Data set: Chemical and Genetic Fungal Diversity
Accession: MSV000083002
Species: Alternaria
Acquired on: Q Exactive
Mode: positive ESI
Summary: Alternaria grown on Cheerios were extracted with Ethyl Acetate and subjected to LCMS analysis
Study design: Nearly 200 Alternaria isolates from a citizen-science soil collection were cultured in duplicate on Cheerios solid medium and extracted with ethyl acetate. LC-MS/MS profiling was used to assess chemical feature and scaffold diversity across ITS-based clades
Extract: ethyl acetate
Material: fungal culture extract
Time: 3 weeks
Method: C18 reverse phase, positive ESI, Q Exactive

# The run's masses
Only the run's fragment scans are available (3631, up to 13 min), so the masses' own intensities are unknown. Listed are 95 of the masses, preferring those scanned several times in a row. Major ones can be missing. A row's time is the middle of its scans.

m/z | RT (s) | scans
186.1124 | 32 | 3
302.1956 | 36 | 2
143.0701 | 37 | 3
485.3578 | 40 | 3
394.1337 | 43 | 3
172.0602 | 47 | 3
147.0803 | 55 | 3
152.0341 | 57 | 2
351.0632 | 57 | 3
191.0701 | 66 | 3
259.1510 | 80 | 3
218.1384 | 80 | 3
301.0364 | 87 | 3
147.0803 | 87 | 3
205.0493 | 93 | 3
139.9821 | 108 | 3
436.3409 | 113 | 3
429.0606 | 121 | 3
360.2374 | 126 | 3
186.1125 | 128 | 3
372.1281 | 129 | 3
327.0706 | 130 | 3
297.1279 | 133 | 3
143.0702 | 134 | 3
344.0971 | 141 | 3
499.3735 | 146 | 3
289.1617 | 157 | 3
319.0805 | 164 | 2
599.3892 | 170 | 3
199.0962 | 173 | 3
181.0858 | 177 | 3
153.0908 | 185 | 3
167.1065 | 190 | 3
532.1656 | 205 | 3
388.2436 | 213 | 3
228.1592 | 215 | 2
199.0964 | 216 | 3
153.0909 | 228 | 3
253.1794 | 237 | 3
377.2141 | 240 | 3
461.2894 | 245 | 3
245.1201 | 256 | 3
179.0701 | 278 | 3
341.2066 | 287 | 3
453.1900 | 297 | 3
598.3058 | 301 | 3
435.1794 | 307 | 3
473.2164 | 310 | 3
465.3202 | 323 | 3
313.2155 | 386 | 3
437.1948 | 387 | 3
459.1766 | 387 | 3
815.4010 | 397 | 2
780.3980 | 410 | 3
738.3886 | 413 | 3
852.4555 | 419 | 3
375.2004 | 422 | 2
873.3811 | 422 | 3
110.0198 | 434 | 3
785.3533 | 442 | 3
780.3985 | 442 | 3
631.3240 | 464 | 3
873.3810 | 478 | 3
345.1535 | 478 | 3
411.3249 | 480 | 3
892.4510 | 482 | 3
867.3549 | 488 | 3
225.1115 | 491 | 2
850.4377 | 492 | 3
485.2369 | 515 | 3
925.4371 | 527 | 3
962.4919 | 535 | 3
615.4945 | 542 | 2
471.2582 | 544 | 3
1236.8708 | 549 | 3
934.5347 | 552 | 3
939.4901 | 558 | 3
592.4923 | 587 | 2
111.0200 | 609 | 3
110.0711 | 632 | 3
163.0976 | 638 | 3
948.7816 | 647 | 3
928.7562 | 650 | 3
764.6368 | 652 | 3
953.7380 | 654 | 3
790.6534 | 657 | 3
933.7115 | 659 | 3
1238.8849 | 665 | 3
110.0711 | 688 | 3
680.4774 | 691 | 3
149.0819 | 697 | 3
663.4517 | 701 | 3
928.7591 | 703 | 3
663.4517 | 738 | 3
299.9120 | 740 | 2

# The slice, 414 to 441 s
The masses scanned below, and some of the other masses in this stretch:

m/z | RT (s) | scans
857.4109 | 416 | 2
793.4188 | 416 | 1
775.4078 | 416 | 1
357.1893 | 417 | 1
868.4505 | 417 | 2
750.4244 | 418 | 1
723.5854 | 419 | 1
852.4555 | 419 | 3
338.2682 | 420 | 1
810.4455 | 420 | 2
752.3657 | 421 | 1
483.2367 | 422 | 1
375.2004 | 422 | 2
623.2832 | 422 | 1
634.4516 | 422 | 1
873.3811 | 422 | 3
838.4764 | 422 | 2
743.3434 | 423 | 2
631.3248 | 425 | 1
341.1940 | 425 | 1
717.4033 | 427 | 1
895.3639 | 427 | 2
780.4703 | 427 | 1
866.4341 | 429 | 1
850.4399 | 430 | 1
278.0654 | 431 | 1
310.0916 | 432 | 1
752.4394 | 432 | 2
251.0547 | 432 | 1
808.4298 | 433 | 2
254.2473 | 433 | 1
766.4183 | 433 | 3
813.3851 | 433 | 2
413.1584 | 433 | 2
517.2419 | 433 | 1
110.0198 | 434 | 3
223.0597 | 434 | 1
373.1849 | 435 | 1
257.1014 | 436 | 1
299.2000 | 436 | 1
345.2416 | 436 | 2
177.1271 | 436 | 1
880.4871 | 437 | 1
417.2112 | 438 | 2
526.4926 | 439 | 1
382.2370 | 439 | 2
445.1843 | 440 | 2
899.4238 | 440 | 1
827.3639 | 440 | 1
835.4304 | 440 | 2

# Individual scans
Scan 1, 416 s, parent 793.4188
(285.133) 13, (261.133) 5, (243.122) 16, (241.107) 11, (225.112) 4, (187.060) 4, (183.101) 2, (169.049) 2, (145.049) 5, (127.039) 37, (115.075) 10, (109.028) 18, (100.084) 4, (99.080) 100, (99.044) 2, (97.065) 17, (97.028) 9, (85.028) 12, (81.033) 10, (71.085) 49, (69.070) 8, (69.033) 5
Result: Tentative composition C38H65O17+. Another ion of the same compound would help confirm this.
Annotated peaks:
- 69.033 C4H5O+
- 69.070 C5H9+
- 71.085 C5H11+
- 81.033 C5H5O+
- 85.028 C4H5O2+
- 97.028 C5H5O2+
- 97.065 C6H9O+
- 99.080 C6H11O+
- 109.028 C6H5O2+
- 115.075 C6H11O2+
- 127.039 C6H7O3+
- 145.049 C6H9O4+
- 187.060 C8H11O5+
- 241.107 C12H17O5+
- 243.122 C12H19O5+
- 261.133 C12H21O6+
- 285.133 C14H21O6+

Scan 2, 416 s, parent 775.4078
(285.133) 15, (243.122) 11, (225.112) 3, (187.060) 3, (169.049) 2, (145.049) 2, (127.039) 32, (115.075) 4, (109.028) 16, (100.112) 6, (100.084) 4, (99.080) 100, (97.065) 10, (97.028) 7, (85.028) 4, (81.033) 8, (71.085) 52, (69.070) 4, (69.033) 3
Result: Fragments with one fitting formula: 127.039 C6H7O3+, 109.028 C6H5O2+, 100.112 C6H14N+, 99.080 C6H11O+, 97.065 C6H9O+, 97.028 C5H5O2+, 81.033 C5H5O+, 71.085 C5H11+.

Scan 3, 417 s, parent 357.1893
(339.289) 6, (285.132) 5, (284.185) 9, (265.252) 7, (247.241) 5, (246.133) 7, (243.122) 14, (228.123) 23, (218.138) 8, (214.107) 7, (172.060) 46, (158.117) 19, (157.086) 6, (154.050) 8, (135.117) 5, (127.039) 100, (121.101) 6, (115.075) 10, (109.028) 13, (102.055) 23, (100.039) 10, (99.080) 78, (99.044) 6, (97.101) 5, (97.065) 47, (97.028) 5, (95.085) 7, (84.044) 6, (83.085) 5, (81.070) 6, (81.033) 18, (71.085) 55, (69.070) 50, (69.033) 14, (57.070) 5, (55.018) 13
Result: Tentative composition C18H29O7+. Another ion of the same compound would help confirm this.
Annotated peaks:
- 55.018 C3H3O+
- 57.070 C4H9+
- 69.033 C4H5O+
- 69.070 C5H9+
- 71.085 C5H11+
- 81.033 C5H5O+
- 81.070 C6H9+
- 83.085 C6H11+
- 95.085 C7H11+
- 97.028 C5H5O2+
- 97.065 C6H9O+
- 97.101 C7H13+
- 99.044 C5H7O2+
- 99.080 C6H11O+
- 109.028 C6H5O2+
- 115.075 C6H11O2+
- 121.101 C9H13+
- 127.039 C6H7O3+
- 135.117 C10H15+
- 157.086 C8H13O3+
- 243.122 C12H19O5+ (C6H10O2 lost)
- 285.132 C14H21O6+ (C4H8O lost)

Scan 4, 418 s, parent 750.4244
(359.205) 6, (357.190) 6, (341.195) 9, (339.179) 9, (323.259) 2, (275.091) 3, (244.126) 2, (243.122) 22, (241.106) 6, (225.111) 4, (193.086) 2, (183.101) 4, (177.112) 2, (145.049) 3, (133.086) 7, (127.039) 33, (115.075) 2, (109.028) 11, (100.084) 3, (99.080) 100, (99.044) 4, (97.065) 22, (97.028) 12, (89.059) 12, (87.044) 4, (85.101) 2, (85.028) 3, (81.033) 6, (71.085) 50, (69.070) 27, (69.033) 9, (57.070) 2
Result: Fragments with one fitting formula: 133.086 C6H13O3+, 127.039 C6H7O3+, 109.028 C6H5O2+, 99.080 C6H11O+, 97.065 C6H9O+, 97.028 C5H5O2+, 89.059 C4H9O2+, 81.033 C5H5O+, 71.085 C5H11+, 69.070 C5H9+, 69.033 C4H5O+.

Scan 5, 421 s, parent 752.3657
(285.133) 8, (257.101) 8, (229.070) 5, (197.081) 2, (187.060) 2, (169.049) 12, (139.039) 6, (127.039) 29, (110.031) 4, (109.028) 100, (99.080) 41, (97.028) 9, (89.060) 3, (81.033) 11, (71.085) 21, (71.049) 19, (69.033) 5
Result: Ranked ion formulas (unconfirmed): C34H58NO17+, score 0.15. Fragments with one fitting formula: 139.039 C7H7O3+, 127.039 C6H7O3+, 109.028 C6H5O2+, 99.080 C6H11O+, 97.028 C5H5O2+, 81.033 C5H5O+, 71.085 C5H11+, 71.049 C4H7O+.

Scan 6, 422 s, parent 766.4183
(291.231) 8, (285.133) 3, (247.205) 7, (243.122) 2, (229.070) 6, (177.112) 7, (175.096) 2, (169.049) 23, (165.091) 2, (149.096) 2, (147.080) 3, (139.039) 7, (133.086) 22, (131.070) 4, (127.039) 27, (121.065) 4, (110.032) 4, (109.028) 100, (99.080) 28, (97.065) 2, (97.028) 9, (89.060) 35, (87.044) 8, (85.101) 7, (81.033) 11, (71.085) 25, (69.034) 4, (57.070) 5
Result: Tentative composition C36H64NO16+.
Annotated peaks:
- 57.070 C4H9+
- 71.085 C5H11+
- 81.033 C5H5O+
- 85.101 C6H13+
- 87.044 C4H7O2+
- 89.060 C4H9O2+
- 97.028 C5H5O2+
- 99.080 C6H11O+
- 109.028 C6H5O2+
- 121.065 C8H9O+
- 127.039 C6H7O3+
- 131.070 C6H11O3+
- 133.086 C6H13O3+
- 139.039 C7H7O3+
- 169.049 C8H9O4+
- 177.112 C8H17O4+
- 229.070 C10H13O6+
- 247.205 C17H27O+
- 291.231 C19H31O2+

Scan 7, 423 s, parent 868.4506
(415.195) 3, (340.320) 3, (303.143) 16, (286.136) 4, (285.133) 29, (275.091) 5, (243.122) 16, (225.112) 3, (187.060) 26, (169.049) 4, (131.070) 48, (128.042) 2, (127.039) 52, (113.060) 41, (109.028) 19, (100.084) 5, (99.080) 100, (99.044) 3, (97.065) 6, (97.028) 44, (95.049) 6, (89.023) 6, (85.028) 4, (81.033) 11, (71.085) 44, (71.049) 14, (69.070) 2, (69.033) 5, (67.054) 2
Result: Fragments with one fitting formula: 131.070 C6H11O3+, 127.039 C6H7O3+, 113.060 C6H9O2+, 109.028 C6H5O2+, 99.080 C6H11O+, 97.065 C6H9O+, 97.028 C5H5O2+, 95.049 C6H7O+, 89.023 C3H5O3+, 81.033 C5H5O+, 71.085 C5H11+, 71.049 C4H7O+.

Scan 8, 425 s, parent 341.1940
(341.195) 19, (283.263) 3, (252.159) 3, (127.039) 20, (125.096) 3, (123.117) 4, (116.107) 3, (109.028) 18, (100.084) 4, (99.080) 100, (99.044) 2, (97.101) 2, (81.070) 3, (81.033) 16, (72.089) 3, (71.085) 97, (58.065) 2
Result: Ranked ion formulas (unconfirmed): C18H29O6+, score 0.18. Fragments with one fitting formula: 127.039 C6H7O3+, 109.028 C6H5O2+, 99.080 C6H11O+, 81.033 C5H5O+, 71.085 C5H11+.

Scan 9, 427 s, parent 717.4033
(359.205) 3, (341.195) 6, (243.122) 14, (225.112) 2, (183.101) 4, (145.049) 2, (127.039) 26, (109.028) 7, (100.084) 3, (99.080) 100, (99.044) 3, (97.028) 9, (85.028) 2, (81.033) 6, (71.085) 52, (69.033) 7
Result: Tentative composition C36H61O14+.
Annotated peaks:
- 69.033 C4H5O+
- 71.085 C5H11+
- 81.033 C5H5O+
- 97.028 C5H5O2+
- 99.080 C6H11O+
- 109.028 C6H5O2+
- 127.039 C6H7O3+
- 243.122 C12H19O5+
- 341.195 C18H29O6+

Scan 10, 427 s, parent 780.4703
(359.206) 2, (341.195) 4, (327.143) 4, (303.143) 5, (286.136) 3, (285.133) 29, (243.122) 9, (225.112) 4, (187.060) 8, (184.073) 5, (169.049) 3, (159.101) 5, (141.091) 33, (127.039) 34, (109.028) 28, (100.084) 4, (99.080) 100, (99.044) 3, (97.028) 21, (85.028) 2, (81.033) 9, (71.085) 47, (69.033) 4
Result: Fragments with one fitting formula: 159.101 C8H15O3+, 141.091 C8H13O2+, 127.039 C6H7O3+, 109.028 C6H5O2+, 99.080 C6H11O+, 97.028 C5H5O2+, 81.033 C5H5O+, 71.085 C5H11+.

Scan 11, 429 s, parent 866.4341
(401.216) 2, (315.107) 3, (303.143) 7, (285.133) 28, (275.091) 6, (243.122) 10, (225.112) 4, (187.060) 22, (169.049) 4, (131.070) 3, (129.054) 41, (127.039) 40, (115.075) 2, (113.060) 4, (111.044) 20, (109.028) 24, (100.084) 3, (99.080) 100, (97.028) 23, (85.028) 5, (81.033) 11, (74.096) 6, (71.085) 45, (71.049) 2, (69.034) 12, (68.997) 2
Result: Fragments with one fitting formula: 129.054 C6H9O3+, 127.039 C6H7O3+, 111.044 C6H7O2+, 109.028 C6H5O2+, 99.080 C6H11O+, 97.028 C5H5O2+, 81.033 C5H5O+, 74.096 C4H12N+, 71.085 C5H11+, 69.034 C4H5O+.

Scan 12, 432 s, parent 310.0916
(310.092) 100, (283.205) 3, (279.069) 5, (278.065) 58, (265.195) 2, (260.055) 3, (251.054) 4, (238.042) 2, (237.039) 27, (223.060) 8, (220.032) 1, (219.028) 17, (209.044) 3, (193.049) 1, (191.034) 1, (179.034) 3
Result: Ranked ion formulas (unconfirmed): C14H16NO7+, score 0.85. If C14H16NO7+: fragments: 278.065 C13H12NO6+, 260.055 C13H10NO5+, 251.054 C12H11O6+, 237.039 C11H9O6+, 223.060 C11H11O5+, 219.028 C11H7O5+, 209.044 C10H9O5+, 179.034 C9H7O4+. Losses from the precursor: CH4O to 278.065, C3H9NO2 to 219.028.

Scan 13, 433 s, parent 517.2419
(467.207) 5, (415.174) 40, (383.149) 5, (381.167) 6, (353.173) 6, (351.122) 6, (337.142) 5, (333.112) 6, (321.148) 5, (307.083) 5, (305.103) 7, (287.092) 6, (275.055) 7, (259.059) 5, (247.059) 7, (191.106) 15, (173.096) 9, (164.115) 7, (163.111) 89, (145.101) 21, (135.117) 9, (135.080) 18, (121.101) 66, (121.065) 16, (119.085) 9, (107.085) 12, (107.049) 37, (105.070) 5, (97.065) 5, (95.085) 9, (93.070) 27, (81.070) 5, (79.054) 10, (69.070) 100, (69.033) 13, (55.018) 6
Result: Likely formula C28H36O9 ([M+H]+, ion C28H37O9+).
Annotated peaks:
- 55.018 C3H3O+
- 69.033 C4H5O+
- 69.070 C5H9+
- 79.054 C6H7+
- 81.070 C6H9+
- 93.070 C7H9+
- 95.085 C7H11+
- 97.065 C6H9O+
- 105.070 C8H9+
- 107.049 C7H7O+
- 107.085 C8H11+
- 119.085 C9H11+
- 121.065 C8H9O+
- 121.101 C9H13+
- 135.080 C9H11O+
- 135.117 C10H15+
- 145.101 C11H13+
- 163.111 C11H15O+
- 173.096 C12H13O+
- 191.106 C12H15O2+
- 259.059 C14H11O5+
- 275.055 C14H11O6+
- 287.092 C16H15O5+
- 321.148 C21H21O3+ (C7H16O6 lost)
- 337.142 C21H21O4+ (C7H16O5 lost)
- 383.149 C22H23O6+ (C6H14O3 lost)
- 415.174 C23H27O7+ (C5H10O2 lost)
- 467.207 C27H31O7+

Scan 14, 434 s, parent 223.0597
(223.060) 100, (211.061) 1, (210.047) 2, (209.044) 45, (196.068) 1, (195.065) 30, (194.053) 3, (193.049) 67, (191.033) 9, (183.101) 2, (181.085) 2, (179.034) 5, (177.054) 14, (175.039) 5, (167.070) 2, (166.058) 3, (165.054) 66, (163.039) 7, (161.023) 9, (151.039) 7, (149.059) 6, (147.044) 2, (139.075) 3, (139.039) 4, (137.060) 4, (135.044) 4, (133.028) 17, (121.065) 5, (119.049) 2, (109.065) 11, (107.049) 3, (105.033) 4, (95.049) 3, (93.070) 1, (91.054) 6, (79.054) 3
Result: Ion formula C11H11O5+; adduct and structure open.
Annotated peaks:
- 91.054 C7H7+ (C4H4O5 lost)
- 95.049 C6H7O+ (C5H4O4 lost)
- 105.033 C7H5O+ (C4H6O4 lost)
- 107.049 C7H7O+ (C4H4O4 lost)
- 109.065 C7H9O+ (C4H2O4 lost)
- 121.065 C8H9O+ (C3H2O4 lost)
- 133.028 C8H5O2+ (C3H6O3 lost)
- 135.044 C8H7O2+ (C3H4O3 lost)
- 137.060 C8H9O2+ (C3H2O3 lost)
- 139.039 C7H7O3+ (C4H4O2 lost)
- 139.075 C8H11O2+ (C3O3 lost)
- 149.059 C9H9O2+ (C2H2O3 lost)
- 151.039 C8H7O3+ (C3H4O2 lost)
- 161.023 C9H5O3+ (C2H6O2 lost)
- 163.039 C9H7O3+ (C2H4O2 lost)
- 165.054 C9H9O3+ (C2H2O2 lost)
- 175.039 C10H7O3+ (CH4O2 lost)
- 177.054 C10H9O3+ (CH2O2 lost)
- 179.034 C9H7O4+ (C2H4O lost)
- 191.033 C10H7O4+ (CH4O lost)
- 193.049 C10H9O4+ (CH2O lost)
- 195.065 C10H11O4+ (CO lost)
- 209.044 C10H9O5+ (CH2 lost)
- 223.060 precursor

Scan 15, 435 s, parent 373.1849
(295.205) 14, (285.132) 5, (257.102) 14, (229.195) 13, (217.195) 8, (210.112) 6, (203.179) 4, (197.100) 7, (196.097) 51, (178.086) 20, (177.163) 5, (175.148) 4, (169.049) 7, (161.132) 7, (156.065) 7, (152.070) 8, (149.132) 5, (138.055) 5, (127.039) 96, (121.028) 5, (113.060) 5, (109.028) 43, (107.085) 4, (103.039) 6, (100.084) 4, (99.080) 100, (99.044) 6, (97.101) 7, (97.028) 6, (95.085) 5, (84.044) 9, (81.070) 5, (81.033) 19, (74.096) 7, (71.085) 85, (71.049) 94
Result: Tentative composition C18H29O8+.
Annotated peaks:
- 71.049 C4H7O+
- 71.085 C5H11+
- 81.033 C5H5O+
- 81.070 C6H9+
- 95.085 C7H11+
- 97.028 C5H5O2+
- 97.101 C7H13+
- 99.044 C5H7O2+
- 99.080 C6H11O+
- 103.039 C4H7O3+
- 107.085 C8H11+
- 109.028 C6H5O2+
- 113.060 C6H9O2+
- 121.028 C7H5O2+
- 127.039 C6H7O3+
- 149.132 C11H17+
- 161.132 C12H17+
- 169.049 C8H9O4+
- 175.148 C13H19+ (C5H10O8 lost)
- 177.163 C13H21+ (C5H8O8 lost)
- 217.195 C16H25+ (C2H4O8 lost)
- 257.102 C12H17O6+ (C6H12O2 lost)
- 285.132 C14H21O6+ (C4H8O2 lost)

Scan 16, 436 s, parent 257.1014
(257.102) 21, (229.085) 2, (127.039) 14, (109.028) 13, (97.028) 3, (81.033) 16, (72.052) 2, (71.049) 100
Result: Ion formula C12H17O6+; adduct and structure open.
Annotated peaks:
- 71.049 C4H7O+ (C8H10O5 lost)
- 81.033 C5H5O+ (C7H12O5 lost)
- 109.028 C6H5O2+ (C6H12O4 lost)
- 127.039 C6H7O3+ (C6H10O3 lost)
- 257.102 precursor

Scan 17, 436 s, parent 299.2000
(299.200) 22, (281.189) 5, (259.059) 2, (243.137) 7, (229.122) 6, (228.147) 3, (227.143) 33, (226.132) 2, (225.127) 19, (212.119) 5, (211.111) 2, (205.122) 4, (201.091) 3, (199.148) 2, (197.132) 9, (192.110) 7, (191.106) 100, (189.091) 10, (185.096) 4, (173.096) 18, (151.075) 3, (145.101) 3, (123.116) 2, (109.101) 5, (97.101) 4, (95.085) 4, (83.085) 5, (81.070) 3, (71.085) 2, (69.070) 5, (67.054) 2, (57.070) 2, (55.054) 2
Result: Ion formula C20H27O2+; adduct and structure open.
Annotated peaks:
- 69.070 C5H9+
- 83.085 C6H11+
- 97.101 C7H13+
- 109.101 C8H13+ (C12H14O2 lost)
- 173.096 C12H13O+ (C8H14O lost)
- 185.096 C13H13O+ (C7H14O lost)
- 189.091 C12H13O2+ (C8H14 lost)
- 191.106 C12H15O2+ (C8H12 lost)
- 197.132 C15H17+ (C5H10O2 lost)
- 205.122 C13H17O2+ (C7H10 lost)
- 225.127 C16H17O+ (C4H10O lost)
- 227.143 C16H19O+ (C4H8O lost)
- 229.122 C15H17O2+ (C5H10 lost)
- 243.137 C16H19O2+ (C4H8 lost)
- 281.189 C20H25O+ (H2O lost)
- 299.200 precursor

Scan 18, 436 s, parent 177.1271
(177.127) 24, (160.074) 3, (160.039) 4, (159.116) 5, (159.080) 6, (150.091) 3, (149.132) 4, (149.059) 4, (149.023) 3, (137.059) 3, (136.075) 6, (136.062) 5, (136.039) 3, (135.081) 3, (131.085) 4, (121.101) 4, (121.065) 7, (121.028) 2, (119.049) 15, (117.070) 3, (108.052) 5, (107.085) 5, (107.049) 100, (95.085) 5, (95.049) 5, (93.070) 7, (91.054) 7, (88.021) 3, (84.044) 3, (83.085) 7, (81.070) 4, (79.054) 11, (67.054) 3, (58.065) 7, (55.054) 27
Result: Ion formula C12H17O+; adduct and structure open. May be an in-source fragment.
Annotated peaks:
- 55.054 C4H7+ (C8H10O lost)
- 79.054 C6H7+ (C6H10O lost)
- 81.070 C6H9+ (C6H8O lost)
- 83.085 C6H11+ (C6H6O lost)
- 91.054 C7H7+ (C5H10O lost)
- 93.070 C7H9+ (C5H8O lost)
- 95.049 C6H7O+ (C6H10 lost)
- 95.085 C7H11+ (C5H6O lost)
- 107.049 C7H7O+ (C5H10 lost)
- 107.085 C8H11+ (C4H6O lost)
- 119.049 C8H7O+ (C4H10 lost)
- 121.065 C8H9O+ (C4H8 lost)
- 121.101 C9H13+ (C3H4O lost)
- 159.116 C12H15+ (H2O lost)
- 177.127 precursor

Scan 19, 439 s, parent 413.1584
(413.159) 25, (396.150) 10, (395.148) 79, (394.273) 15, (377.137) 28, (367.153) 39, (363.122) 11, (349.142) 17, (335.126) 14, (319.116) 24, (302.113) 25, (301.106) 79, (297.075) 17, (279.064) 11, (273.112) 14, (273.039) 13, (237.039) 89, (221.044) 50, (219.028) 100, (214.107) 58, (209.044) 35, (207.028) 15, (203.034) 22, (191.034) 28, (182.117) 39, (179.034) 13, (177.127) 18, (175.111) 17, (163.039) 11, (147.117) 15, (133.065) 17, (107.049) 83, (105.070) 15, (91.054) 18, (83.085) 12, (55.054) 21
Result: Ion formula C23H25O7+; adduct and structure open.
Annotated peaks:
- 55.054 C4H7+
- 83.085 C6H11+
- 91.054 C7H7+
- 105.070 C8H9+
- 107.049 C7H7O+
- 133.065 C9H9O+
- 147.117 C11H15+
- 163.039 C9H7O3+
- 175.111 C12H15O+
- 177.127 C12H17O+
- 179.034 C9H7O4+
- 191.034 C10H7O4+
- 203.034 C11H7O4+
- 207.028 C10H7O5+
- 209.044 C10H9O5+
- 219.028 C11H7O5+ (C12H18O2 lost)
- 221.044 C11H9O5+ (C12H16O2 lost)
- 237.039 C11H9O6+ (C12H16O lost)
- 273.039 C14H9O6+ (C9H16O lost)
- 273.112 C16H17O4+ (C7H8O3 lost)
- 279.064 C17H11O4+ (C6H14O3 lost)
- 297.075 C17H13O5+ (C6H12O2 lost)
- 301.106 C17H17O5+ (C6H8O2 lost)
- 319.116 C17H19O6+ (C6H6O lost)
- 335.126 C21H19O4+ (C2H6O3 lost)
- 349.142 C22H21O4+ (CH2O2 + H2O lost)
- 363.122 C22H19O5+
- 367.153 C22H23O5+ (CH2O2 lost)
- 377.137 C23H21O5+ (2 H2O lost)
- 395.148 C23H23O6+ (H2O lost)
- 413.159 precursor

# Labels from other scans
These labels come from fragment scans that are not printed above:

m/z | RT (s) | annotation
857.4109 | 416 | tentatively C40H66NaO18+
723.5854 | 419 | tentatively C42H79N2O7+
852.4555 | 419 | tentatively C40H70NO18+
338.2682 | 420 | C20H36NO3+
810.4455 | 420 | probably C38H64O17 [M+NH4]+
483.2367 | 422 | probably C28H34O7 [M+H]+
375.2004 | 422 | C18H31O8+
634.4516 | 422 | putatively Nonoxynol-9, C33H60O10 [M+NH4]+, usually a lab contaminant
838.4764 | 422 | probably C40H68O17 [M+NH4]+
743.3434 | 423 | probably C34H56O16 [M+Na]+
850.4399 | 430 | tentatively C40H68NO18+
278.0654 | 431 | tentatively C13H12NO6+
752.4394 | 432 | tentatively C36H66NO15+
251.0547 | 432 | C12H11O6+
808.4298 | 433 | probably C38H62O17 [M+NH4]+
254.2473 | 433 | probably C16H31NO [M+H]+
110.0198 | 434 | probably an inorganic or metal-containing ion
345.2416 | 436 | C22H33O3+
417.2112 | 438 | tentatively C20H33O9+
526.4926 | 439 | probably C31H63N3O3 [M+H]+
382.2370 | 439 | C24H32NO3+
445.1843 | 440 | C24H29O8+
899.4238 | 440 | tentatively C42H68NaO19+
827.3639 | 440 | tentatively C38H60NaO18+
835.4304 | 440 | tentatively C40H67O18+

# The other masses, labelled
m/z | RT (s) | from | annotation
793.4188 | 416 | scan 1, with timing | probably [M+H]+ of the molecule that gives 810.4455 (C38H64O17)
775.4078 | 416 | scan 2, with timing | probably [M+H-H2O]+ of the molecule that gives 810.4455 (C38H64O17)
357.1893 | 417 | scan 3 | tentatively C18H29O7+
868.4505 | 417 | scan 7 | not assigned
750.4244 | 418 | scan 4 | not assigned
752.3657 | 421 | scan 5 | not assigned
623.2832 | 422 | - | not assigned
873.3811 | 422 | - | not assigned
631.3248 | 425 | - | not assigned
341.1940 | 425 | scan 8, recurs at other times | not assigned (perhaps background, or a peak's tail)
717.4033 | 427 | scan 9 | tentatively C36H61O14+
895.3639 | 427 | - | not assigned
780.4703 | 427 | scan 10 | not assigned
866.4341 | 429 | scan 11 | not assigned
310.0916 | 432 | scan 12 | not assigned
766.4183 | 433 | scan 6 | tentatively C36H64NO16+
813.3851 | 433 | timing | probably [M+Na]+ of the molecule that gives 808.4298 (C38H62O17)
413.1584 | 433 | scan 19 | C23H25O7+
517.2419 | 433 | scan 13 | probably C28H36O9 [M+H]+
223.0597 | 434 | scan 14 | C11H11O5+
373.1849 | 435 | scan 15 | tentatively C18H29O8+
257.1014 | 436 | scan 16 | C12H17O6+
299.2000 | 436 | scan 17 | C20H27O2+
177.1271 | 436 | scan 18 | C12H17O+
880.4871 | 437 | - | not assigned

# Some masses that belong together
- At 420 s, 3 masses probably come from one molecule, C38H64O17: 810.4455 [M+NH4]+, 793.4188 [M+H]+ and 775.4078 [M+H-H2O]+.
- At 433 s, 2 masses probably come from one molecule, C38H62O17: 808.4298 [M+NH4]+ and 813.3851 [M+Na]+.